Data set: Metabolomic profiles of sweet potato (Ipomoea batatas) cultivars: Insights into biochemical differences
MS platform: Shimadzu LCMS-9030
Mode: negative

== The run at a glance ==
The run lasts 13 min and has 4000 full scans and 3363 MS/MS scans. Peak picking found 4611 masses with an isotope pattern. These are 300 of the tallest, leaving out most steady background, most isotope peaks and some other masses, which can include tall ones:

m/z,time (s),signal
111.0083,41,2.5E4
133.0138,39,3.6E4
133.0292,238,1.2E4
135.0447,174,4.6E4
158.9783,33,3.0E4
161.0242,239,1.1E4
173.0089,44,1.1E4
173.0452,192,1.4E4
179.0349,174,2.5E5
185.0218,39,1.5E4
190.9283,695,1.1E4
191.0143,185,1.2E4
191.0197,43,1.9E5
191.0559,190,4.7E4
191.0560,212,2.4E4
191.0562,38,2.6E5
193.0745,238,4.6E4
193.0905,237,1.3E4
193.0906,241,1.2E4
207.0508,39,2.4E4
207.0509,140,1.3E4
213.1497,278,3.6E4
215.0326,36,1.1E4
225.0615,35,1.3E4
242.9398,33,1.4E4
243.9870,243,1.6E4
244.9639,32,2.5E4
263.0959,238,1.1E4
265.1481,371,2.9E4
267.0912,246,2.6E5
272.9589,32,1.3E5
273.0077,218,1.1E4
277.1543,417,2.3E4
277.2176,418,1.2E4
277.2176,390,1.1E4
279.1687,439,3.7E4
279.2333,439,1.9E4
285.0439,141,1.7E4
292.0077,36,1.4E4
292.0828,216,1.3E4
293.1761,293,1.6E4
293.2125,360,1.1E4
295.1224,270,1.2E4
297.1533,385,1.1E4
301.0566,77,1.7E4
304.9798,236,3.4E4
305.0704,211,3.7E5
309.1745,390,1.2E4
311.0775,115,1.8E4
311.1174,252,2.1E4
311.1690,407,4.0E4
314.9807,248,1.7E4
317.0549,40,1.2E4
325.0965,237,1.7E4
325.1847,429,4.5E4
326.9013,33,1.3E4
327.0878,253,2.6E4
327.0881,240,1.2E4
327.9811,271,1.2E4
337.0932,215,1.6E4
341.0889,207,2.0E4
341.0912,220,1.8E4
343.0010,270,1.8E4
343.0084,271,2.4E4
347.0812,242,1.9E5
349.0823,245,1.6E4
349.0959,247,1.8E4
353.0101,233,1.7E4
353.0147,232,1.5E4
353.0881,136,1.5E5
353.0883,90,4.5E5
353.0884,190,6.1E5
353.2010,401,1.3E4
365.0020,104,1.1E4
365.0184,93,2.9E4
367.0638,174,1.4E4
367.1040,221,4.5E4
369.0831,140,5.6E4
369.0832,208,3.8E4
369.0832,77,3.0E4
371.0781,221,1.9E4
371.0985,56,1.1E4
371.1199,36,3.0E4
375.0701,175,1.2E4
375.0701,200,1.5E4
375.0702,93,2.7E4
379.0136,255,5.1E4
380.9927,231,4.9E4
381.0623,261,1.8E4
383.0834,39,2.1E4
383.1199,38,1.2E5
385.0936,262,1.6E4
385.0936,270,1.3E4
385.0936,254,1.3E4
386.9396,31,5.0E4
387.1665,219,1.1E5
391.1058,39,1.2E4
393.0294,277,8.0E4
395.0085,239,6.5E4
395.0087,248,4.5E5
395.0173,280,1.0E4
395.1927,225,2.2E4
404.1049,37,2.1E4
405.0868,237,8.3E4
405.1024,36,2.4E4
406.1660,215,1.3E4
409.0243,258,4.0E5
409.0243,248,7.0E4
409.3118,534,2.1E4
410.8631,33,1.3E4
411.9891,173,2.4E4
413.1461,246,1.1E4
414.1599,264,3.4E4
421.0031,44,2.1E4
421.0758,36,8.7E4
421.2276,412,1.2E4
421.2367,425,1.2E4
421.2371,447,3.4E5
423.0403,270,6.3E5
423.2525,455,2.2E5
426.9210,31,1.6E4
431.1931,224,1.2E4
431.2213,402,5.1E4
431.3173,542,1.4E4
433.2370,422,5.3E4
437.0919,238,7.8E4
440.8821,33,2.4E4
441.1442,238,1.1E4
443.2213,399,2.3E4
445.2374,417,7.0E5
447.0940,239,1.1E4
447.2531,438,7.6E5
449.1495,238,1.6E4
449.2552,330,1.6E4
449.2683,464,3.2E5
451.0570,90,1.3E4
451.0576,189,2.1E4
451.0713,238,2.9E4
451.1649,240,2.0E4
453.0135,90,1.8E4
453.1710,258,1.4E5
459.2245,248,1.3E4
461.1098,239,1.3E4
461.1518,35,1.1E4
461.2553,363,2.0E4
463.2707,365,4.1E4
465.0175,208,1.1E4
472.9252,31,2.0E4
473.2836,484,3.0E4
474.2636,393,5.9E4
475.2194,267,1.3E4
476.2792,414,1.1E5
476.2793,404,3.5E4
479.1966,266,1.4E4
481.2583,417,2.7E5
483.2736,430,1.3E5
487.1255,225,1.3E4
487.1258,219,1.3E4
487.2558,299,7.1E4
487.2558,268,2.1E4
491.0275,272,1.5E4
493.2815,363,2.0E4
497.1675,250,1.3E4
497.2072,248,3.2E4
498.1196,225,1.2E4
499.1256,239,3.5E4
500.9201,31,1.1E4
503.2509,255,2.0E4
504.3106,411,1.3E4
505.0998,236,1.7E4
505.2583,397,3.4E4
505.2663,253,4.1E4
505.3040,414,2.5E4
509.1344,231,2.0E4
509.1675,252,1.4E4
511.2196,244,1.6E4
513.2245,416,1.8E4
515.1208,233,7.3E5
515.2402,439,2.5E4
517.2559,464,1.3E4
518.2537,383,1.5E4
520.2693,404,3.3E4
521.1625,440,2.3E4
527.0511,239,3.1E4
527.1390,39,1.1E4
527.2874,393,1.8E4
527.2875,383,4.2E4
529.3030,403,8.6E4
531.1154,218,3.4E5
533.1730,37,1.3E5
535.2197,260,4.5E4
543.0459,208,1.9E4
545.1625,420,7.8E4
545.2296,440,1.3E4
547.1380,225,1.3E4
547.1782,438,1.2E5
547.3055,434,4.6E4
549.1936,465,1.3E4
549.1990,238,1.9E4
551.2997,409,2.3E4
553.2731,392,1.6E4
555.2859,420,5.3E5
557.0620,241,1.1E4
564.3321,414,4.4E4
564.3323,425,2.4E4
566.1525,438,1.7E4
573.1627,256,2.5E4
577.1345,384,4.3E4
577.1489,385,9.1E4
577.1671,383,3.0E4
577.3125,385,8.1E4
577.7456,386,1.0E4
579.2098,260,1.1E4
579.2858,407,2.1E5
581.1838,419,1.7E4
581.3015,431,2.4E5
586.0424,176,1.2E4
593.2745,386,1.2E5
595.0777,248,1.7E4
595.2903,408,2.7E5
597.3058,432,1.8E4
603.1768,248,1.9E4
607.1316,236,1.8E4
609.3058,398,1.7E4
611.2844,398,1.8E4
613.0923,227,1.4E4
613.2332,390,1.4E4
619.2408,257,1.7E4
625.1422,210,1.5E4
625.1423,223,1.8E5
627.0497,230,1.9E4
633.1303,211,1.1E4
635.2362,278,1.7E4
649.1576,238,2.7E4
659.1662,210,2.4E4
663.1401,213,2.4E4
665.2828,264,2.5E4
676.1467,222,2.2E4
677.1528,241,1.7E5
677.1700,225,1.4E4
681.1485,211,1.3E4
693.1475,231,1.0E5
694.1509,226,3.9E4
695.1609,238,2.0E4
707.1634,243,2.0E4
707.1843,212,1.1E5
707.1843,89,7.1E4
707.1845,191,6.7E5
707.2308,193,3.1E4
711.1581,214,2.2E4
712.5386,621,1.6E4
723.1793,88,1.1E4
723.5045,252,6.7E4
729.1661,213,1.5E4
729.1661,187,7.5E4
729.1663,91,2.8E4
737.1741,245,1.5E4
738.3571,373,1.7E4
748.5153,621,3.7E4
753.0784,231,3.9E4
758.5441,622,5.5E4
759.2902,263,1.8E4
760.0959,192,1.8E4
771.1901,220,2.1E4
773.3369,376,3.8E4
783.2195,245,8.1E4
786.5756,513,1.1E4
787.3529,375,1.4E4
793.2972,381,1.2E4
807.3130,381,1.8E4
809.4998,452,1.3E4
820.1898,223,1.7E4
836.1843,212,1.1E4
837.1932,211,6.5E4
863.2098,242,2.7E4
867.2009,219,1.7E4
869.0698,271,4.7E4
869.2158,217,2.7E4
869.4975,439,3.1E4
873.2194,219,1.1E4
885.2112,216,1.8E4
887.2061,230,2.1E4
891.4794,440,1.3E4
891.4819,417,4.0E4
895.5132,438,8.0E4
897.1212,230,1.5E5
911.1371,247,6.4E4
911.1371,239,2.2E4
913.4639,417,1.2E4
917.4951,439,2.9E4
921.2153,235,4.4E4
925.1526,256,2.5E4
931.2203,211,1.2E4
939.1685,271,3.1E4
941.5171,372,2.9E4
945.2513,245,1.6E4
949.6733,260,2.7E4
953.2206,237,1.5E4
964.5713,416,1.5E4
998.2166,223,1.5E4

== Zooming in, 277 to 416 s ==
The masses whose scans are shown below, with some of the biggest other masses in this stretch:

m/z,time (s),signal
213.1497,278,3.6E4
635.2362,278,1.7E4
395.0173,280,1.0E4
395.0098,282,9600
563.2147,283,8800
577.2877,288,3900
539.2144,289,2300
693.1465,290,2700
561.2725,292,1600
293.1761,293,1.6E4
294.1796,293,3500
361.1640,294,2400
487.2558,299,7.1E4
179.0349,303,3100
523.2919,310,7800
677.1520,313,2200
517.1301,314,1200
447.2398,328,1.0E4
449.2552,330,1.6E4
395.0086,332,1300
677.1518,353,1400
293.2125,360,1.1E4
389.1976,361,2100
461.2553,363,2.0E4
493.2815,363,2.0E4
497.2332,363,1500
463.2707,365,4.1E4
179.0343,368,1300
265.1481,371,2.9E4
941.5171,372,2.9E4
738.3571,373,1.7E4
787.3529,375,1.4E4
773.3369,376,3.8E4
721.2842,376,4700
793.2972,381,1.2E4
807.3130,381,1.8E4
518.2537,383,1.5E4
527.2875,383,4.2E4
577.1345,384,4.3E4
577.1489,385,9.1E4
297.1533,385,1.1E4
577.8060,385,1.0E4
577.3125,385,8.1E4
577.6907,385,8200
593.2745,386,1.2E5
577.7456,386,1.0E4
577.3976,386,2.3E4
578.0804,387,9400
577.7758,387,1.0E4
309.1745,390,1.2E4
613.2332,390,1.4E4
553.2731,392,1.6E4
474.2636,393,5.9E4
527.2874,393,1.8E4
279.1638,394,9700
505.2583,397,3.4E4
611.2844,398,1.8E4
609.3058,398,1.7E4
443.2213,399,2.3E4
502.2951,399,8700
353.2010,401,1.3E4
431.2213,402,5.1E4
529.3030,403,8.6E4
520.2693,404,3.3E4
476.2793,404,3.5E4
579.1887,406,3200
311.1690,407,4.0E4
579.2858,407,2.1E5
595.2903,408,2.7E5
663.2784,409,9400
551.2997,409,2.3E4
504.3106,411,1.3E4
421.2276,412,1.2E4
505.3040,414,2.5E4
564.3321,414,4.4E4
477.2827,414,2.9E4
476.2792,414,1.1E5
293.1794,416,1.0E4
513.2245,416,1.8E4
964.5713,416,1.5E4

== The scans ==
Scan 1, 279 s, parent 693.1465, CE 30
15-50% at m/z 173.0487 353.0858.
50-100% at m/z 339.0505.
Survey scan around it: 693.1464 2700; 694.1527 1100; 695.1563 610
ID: Ion formula C34H29O16-; adduct and structure open.
Assigned peaks:
  m/z 339.0505 C18H11O7-
  m/z 353.0858 C16H17O9-

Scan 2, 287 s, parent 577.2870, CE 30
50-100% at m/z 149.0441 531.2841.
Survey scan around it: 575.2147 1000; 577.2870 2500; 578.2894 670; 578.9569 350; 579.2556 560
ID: Best ion formula, uncertain: C27H45O13-. A better scan would help confirm this.

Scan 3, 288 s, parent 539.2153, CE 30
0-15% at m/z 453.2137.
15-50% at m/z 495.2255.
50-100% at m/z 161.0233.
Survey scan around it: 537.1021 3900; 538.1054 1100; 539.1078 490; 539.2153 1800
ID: Ion C26H35O12-, likely [M-H]- of C26H36O12; structure open. A better scan would help confirm this.
Assigned peaks:
  m/z 161.0233 C9H5O3-
  m/z 453.2137 C23H33O9- (C3H2O3 lost)
  m/z 495.2255 C25H35O10- (CO2 lost)

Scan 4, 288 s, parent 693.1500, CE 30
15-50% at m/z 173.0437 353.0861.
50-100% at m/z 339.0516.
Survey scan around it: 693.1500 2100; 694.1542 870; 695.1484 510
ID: Ion C34H29O16-, likely [M-H]- of C34H30O16; structure open.
Assigned peaks:
  m/z 339.0516 C18H11O7-
  m/z 353.0861 C16H17O9-

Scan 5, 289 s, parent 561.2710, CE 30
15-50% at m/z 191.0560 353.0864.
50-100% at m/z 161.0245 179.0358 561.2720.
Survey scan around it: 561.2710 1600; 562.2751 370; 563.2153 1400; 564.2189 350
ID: Ion C30H41O10-, likely [M-H]- of C30H42O10; structure open. A better scan would help confirm this.
Assigned peaks:
  m/z 161.0245 C9H5O3-
  m/z 191.0560 C7H11O6-
  m/z 353.0864 C16H17O9-
  m/z 561.2720 C30H41O10- precursor

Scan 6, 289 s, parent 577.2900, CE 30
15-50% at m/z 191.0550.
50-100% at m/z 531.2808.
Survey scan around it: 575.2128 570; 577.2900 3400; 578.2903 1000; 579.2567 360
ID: Best ion formula, uncertain: C27H45O13-.
Assigned peaks:
  m/z 191.0550 C7H11O6-
  m/z 531.2808 C26H43O11- (CH2O2 lost)

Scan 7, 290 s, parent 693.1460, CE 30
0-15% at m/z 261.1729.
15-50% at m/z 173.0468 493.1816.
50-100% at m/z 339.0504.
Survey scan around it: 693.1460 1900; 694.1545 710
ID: Ion C34H29O16-, likely [M-H]- of C34H30O16; structure open. A better scan would help confirm this.
Assigned peaks:
  m/z 339.0504 C18H11O7-

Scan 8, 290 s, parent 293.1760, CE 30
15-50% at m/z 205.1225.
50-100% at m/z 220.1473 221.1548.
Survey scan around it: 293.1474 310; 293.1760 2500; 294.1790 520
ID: [M-H]- of C17H26O4; best candidate, uncertain: CC(C)(C)C1=CC(O)(CCC(=O)O)C=C(C(C)(C)C)C1=O. Likely class: Prenol lipids.
Assigned peaks:
  m/z 205.1225 C13H17O2- (C4H8O2 lost)
  m/z 220.1473 C14H20O2-•
  m/z 221.1548 C14H21O2- (C3H4O2 lost)
Chance of each structure for C17H26O4 [M-H]-:
  0.63 CC(C)(C)C1=CC(O)(CCC(=O)O)C=C(C(C)(C)C)C1=O
  0.08 2-(3,5-ditert-butyl-4-hydroxyphenoxy)propanoic acid, CC(Oc1cc(C(C)(C)C)c(O)c(C(C)(C)C)c1)C(=O)O
  0.03 3-(3,5-ditert-butyl-4-hydroxyphenoxy)propanoic acid, CC(C)(C)c1cc(OCCC(=O)O)cc(C(C)(C)C)c1O
  0.26 other

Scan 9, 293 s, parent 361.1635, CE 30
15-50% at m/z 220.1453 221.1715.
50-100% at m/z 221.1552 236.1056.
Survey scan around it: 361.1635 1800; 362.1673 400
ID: Elutes with scan 8, and together they fit one molecule, C17H26O4, as [M-H]- there and [M-H+HCOONa]- here. [M-H+HCOONa]- of C17H26O4; best candidate, uncertain: CC(C)(C)C1=CC(O)(CCC(=O)O)C=C(C(C)(C)C)C1=O. This ion alone may not settle the call.
Assigned peaks:
  m/z 221.1552 C14H21O2-
  m/z 236.1056 C13H16O4-•

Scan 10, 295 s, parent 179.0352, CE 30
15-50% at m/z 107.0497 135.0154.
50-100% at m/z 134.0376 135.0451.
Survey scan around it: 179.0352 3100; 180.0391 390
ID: Ion formula C9H7O4-; adduct and structure open. May be an in-source fragment.
Assigned peaks:
  m/z 107.0497 C7H7O- (C2O3 lost)
  m/z 134.0376 C8H6O2-•
  m/z 135.0451 C8H7O2- (CO2 lost)

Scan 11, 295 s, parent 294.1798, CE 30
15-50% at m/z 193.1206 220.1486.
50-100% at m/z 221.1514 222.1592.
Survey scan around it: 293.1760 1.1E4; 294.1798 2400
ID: Ion formula C17H25O4-; adduct and structure open. The selected precursor is its M+1 isotope peak.

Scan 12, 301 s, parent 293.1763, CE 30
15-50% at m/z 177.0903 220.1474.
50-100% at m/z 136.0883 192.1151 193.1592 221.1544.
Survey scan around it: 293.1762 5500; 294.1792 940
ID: Ion formula C17H25O4-; adduct and structure open. Likely class: Prenol lipids.
Assigned peaks:
  m/z 136.0883 C9H12O-•
  m/z 192.1151 C12H16O2-•
  m/z 193.1592 C13H21O-
  m/z 220.1474 C14H20O2-•
  m/z 221.1544 C14H21O2- (C3H4O2 lost)

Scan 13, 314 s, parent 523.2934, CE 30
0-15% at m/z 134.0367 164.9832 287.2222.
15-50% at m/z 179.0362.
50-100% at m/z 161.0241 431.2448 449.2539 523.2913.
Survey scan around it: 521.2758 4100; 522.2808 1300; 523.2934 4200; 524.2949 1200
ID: Candidate ion formulas, none certain: C29H39N4O5- 0.22. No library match.

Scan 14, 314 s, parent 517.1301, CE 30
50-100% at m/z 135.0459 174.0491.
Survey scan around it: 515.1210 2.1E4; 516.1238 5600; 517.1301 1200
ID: Best ion formula, uncertain: C25H23O12-. The selected precursor is its M+2 isotope peak.

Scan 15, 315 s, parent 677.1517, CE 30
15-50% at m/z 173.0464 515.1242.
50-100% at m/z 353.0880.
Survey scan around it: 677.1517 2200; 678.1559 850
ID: [M-H]- of C34H30O15; best candidate, uncertain: 3,4,5-tricaffeoylquinic acid, O=C(C=Cc1ccc(O)c(O)c1)OC1CC(O)(C(=O)O)CC(OC(=O)C=Cc2ccc(O)c(O)c2)C1OC(=O)C=Cc1ccc(O)c(O)c1. A better scan would help confirm this.
Assigned peaks:
  m/z 353.0880 C16H17O9-
Chance of each structure for C34H30O15 [M-H]-:
  0.62 3,4,5-tricaffeoylquinic acid, O=C(C=Cc1ccc(O)c(O)c1)OC1CC(O)(C(=O)O)CC(OC(=O)C=Cc2ccc(O)c(O)c2)C1OC(=O)C=Cc1ccc(O)c(O)c1
  0.08 1,3,5-Tricaffeoylquinic acid, O=C(C=Cc1ccc(O)c(O)c1)OC1CC(OC(=O)C=Cc2ccc(O)c(O)c2)(C(=O)O)CC(OC(=O)C=Cc2ccc(O)c(O)c2)C1O
  0.03 O=C(C=Cc1ccc(O)c(O)c1)OC1CC(OC(=O)C=Cc2ccc(O)c(O)c2)(C(=O)O)CC(O)C1OC(=O)C=Cc1ccc(O)c(O)c1
  0.27 other

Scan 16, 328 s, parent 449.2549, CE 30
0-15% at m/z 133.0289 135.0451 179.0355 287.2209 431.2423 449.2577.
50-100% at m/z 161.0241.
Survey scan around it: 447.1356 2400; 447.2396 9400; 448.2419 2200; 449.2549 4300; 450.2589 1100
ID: Ion C25H37O7-, likely [M-H]- of C25H38O7; structure open. Likely class: Cinnamic acids and derivatives.
Assigned peaks:
  m/z 133.0289 C8H5O2-
  m/z 135.0451 C8H7O2-
  m/z 161.0241 C9H5O3-
  m/z 179.0355 C9H7O4-
  m/z 287.2209 C16H31O4-
  m/z 431.2423 C25H35O6- (H2O lost)
  m/z 449.2577 C25H37O7- precursor

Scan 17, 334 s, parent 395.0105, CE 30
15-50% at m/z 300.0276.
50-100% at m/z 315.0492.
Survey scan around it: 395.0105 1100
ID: Ion C16H11O10S-, likely [M-H]- of C16H12O10S; structure open. Likely class: Flavonoids.
Assigned peaks:
  m/z 300.0276 C15H8O7-•
  m/z 315.0492 C16H11O7- (SO3 lost)
Chance of each structure for C16H12O10S [M-H]-:
  0.18 Persicarin, COc1cc(-c2oc3cc(O)cc(O)c3c(=O)c2OS(=O)(=O)O)ccc1O
  0.07 COc1cc(-c2oc3cc(O)cc(OS(=O)(=O)O)c3c(=O)c2O)ccc1O
  0.03 Tamarixetin 3-O-sulfate, COc1ccc(-c2oc3cc(O)cc(O)c3c(=O)c2OS(=O)(=O)O)cc1O
  0.72 other

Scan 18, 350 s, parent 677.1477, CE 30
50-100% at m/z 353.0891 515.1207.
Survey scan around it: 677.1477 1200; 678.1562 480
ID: [M-H]- of C34H30O15; probably 3,4,5-tricaffeoylquinic acid, O=C(C=Cc1ccc(O)c(O)c1)OC1CC(O)(C(=O)O)CC(OC(=O)C=Cc2ccc(O)c(O)c2)C1OC(=O)C=Cc1ccc(O)c(O)c1 or a near isomer.
Assigned peaks:
  m/z 353.0891 C16H17O9-
  m/z 515.1207 C25H23O12-
Chance of each structure for C34H30O15 [M-H]-:
  0.34 3,4,5-tricaffeoylquinic acid, O=C(C=Cc1ccc(O)c(O)c1)OC1CC(O)(C(=O)O)CC(OC(=O)C=Cc2ccc(O)c(O)c2)C1OC(=O)C=Cc1ccc(O)c(O)c1
  0.18 1,3,5-Tricaffeoylquinic acid, O=C(C=Cc1ccc(O)c(O)c1)OC1CC(OC(=O)C=Cc2ccc(O)c(O)c2)(C(=O)O)CC(OC(=O)C=Cc2ccc(O)c(O)c2)C1O
  0.05 O=C(C=Cc1ccc(O)c(O)c1)OC1CC(OC(=O)C=Cc2ccc(O)c(O)c2)(C(=O)O)CC(O)C1OC(=O)C=Cc1ccc(O)c(O)c1
  0.05 O=C(C=Cc1ccc(O)c(O)c1)OC1CCC(O)(C(=O)O)C(OC(=O)C=Cc2ccc(O)c(O)c2)C1OC(=O)C=Cc1ccc(O)c(O)c1
  0.38 other

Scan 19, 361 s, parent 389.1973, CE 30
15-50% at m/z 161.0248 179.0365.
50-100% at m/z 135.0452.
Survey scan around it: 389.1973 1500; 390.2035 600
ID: Best ion formula, uncertain: C22H29O6-.
Assigned peaks:
  m/z 135.0452 C8H7O2-
  m/z 161.0248 C9H5O3-

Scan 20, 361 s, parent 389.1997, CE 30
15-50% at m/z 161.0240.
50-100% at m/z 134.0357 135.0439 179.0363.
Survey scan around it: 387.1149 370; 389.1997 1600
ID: Best ion formula, uncertain: C22H29O6-. A better scan would help confirm this.

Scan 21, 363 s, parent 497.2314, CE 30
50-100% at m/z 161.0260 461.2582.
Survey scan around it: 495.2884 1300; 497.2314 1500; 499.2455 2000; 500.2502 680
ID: Best ion formula, uncertain: C26H38ClO7-. This ion alone may not settle the call.

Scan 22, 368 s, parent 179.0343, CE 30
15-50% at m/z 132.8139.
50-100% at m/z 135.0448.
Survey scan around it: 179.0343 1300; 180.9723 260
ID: Best ion formula, uncertain: C9H7O4-. May be an in-source fragment.
Assigned peaks:
  m/z 135.0448 C8H7O2- (CO2 lost)

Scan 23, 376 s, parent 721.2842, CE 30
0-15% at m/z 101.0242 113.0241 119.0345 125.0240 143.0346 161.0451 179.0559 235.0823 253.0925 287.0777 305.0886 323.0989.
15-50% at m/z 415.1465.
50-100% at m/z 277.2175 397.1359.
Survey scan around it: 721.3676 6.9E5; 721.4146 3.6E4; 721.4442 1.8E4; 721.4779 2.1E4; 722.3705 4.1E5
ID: Candidate ion formulas, none certain: C32H50O16P- 0.58; C39H45O13- 0.09. Top candidate: [M-H]- of C32H51O16P. Assuming C32H50O16P-: peaks explained: 415.1465 C15H27O13-, 397.1359 C15H25O12-, 287.0777 C12H15O8-, 277.2175 C18H29O2-, 235.0823 C9H15O7-, 179.0559 C6H11O6-, 161.0451 C6H9O5-, 125.0240 C6H5O3-, 119.0345 C4H7O4-, 101.0242 C4H5O3-. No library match. The spectrum may be mixed.

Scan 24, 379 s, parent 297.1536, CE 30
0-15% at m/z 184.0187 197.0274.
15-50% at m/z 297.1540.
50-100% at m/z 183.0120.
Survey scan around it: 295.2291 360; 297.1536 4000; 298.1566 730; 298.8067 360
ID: Ion C16H25O3S-, likely [M-H]- of C16H26O3S; structure open. Likely class: Benzene and substituted derivatives.
Assigned peaks:
  m/z 183.0120 C8H7O3S-
  m/z 197.0274 C9H9O3S-
  m/z 297.1540 C16H25O3S- precursor
Chance of each structure for C16H26O3S [M-H]-:
  0.19 4-decan-3-ylbenzenesulfonic acid, CCCCCCCC(CC)c1ccc(S(=O)(=O)O)cc1
  0.07 4-decan-2-ylbenzenesulfonic acid, CCCCCCCCC(C)c1ccc(S(=O)(=O)O)cc1
  0.05 4-decylbenzenesulfonic acid, CCCCCCCCCCc1ccc(S(=O)(=O)O)cc1
  0.04 4-decan-5-ylbenzenesulfonic acid, CCCCCC(CCCC)c1ccc(S(=O)(=O)O)cc1
  0.04 C10-LAS, CCCCCCC(CCC)c1ccc(S(=O)(=O)O)cc1
  0.61 other

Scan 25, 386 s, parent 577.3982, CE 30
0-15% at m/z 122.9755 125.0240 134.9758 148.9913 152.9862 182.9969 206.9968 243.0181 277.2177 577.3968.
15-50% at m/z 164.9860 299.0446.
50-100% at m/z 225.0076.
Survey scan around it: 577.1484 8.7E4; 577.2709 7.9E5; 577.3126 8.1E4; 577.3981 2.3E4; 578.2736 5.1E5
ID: Candidate ion formulas, none certain: C24H58N4O9P- 0.24. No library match. The spectrum may be mixed.

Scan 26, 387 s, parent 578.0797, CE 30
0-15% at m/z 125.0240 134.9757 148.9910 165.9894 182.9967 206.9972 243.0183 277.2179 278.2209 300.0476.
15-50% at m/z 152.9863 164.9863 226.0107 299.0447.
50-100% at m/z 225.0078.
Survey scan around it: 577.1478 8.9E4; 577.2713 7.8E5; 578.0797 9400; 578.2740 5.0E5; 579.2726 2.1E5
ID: Likely multiply charged ion. This ion alone may not settle the call. The spectrum may be mixed.

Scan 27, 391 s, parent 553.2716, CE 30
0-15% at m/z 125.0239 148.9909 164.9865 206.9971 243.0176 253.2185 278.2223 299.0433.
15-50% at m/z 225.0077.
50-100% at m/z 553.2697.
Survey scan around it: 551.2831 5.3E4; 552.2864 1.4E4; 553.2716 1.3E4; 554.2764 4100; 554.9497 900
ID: Ion C25H45O11S-, likely [M-H]- of C25H46O11S; structure open. Likely class: Glycerolipids. A better scan would help confirm this.
Assigned peaks:
  m/z 125.0239 C6H5O3-
  m/z 148.9909 C4H5O4S-
  m/z 164.9865 C4H5O5S-
  m/z 206.9971 C6H7O6S-
  m/z 225.0077 C6H9O7S-
  m/z 243.0176 C6H11O8S-
  m/z 299.0433 C9H15O9S-
  m/z 553.2697 C25H45O11S- precursor

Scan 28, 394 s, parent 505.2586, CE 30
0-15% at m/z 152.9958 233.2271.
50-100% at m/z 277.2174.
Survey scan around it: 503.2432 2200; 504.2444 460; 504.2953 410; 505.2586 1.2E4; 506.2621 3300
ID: [M-H]- of LPG 18:3, C24H43O9P (rule-based lipid annotation). Double-bond position and branching are not determined.
Assigned peaks:
  m/z 152.9958 C3H6O5P-
  m/z 277.2174 C18H29O2-

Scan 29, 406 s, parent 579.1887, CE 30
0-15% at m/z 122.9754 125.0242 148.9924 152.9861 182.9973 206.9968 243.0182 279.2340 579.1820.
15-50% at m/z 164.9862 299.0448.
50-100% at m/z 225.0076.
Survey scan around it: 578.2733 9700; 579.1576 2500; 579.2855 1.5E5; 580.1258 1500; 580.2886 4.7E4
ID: Candidate ion formulas, none certain: C23H37N2O11P2- 0.12. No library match. The spectrum may be mixed.

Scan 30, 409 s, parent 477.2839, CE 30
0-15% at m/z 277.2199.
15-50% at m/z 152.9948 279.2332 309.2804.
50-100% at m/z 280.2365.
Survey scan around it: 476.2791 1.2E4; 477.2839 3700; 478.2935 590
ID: Ion formula C23H43NO7P-; adduct and structure open. The selected precursor is its M+1 isotope peak.

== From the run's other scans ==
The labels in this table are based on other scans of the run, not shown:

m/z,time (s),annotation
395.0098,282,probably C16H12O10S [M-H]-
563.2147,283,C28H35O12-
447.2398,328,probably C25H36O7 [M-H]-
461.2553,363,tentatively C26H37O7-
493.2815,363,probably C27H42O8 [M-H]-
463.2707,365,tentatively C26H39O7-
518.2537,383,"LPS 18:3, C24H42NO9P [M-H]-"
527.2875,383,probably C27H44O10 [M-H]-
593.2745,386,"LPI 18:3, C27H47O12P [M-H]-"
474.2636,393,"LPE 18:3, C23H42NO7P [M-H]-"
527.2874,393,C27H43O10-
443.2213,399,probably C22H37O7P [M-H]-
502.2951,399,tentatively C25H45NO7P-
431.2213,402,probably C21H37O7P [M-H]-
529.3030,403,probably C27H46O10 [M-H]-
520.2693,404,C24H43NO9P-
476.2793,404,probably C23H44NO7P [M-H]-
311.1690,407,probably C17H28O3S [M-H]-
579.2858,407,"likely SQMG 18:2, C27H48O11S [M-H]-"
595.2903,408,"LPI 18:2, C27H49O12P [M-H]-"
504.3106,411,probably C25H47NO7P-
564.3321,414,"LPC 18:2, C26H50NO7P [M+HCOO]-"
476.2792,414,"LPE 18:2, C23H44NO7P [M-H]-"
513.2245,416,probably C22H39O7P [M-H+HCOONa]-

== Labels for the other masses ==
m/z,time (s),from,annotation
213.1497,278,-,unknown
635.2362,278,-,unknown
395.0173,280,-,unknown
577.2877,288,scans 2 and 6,tentatively C27H45O13-
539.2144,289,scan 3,probably C26H36O12 [M-H]-
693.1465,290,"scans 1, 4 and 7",probably C34H30O16 [M-H]-
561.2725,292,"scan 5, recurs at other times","probably C30H42O10 [M-H]- (perhaps background, or a peak's tail)"
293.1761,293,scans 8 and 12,"tentatively CC(C)(C)C1=CC(O)(CCC(=O)O)C=C(C(C)(C)C)C1=O, C17H26O4 [M-H]-, usually a lab contaminant"
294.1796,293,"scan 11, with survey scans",probably an isotope peak of 293.1761
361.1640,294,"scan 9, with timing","probably [M-H+HCOONa]- of the molecule that gives 293.1761 (tentatively CC(C)(C)C1=CC(O)(CCC(=O)O)C=C(C(C)(C)C)C1=O), usually a lab contaminant"
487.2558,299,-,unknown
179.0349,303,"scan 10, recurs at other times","C9H7O4- (perhaps background, or a peak's tail)"
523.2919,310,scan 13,unknown
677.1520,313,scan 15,"tentatively 3,4,5-tricaffeoylquinic acid, C34H30O15 [M-H]-"
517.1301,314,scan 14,perhaps an isotope peak of C25H23O12-
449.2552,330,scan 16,probably C25H38O7 [M-H]-
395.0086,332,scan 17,probably C16H12O10S [M-H]-
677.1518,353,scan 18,"likely 3,4,5-tricaffeoylquinic acid or an isomer, C34H30O15 [M-H]-"
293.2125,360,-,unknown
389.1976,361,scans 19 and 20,tentatively C22H29O6-
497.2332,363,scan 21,tentatively C26H38ClO7-
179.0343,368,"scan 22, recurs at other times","tentatively C9H7O4- (perhaps background, or a peak's tail)"
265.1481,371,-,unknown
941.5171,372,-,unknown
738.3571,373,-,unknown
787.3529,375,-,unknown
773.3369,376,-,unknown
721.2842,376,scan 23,unknown
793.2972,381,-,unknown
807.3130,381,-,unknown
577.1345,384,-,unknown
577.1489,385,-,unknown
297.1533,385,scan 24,probably C16H26O3S [M-H]-
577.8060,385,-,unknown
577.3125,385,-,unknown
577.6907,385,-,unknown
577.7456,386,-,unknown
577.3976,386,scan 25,unknown
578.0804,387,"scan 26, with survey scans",probably an isotope peak of 577.5787
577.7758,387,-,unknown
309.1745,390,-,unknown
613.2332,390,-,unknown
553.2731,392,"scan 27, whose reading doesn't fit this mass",unknown
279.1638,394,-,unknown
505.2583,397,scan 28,"LPG 18:3, C24H43O9P [M-H]-"
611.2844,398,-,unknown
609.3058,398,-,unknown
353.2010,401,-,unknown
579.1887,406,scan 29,unknown
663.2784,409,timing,probably [M-H+HCOONa]- of the molecule that gives 595.2903 (LPI 18:2)
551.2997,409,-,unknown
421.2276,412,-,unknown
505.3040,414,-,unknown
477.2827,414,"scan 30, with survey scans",probably an isotope peak of 476.2792
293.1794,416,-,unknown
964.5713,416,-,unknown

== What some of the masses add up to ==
- At 293 s, 2 masses probably come from one molecule, tentatively CC(C)(C)C1=CC(O)(CCC(=O)O)C=C(C(C)(C)C)C1=O (C17H26O4), usually a lab contaminant: 293.1761 [M-H]- and 361.1640 [M-H+HCOONa]-.
- At 408 s, 2 masses probably come from one molecule, LPI 18:2 (C27H49O12P): 595.2903 [M-H]- and 663.2784 [M-H+HCOONa]-.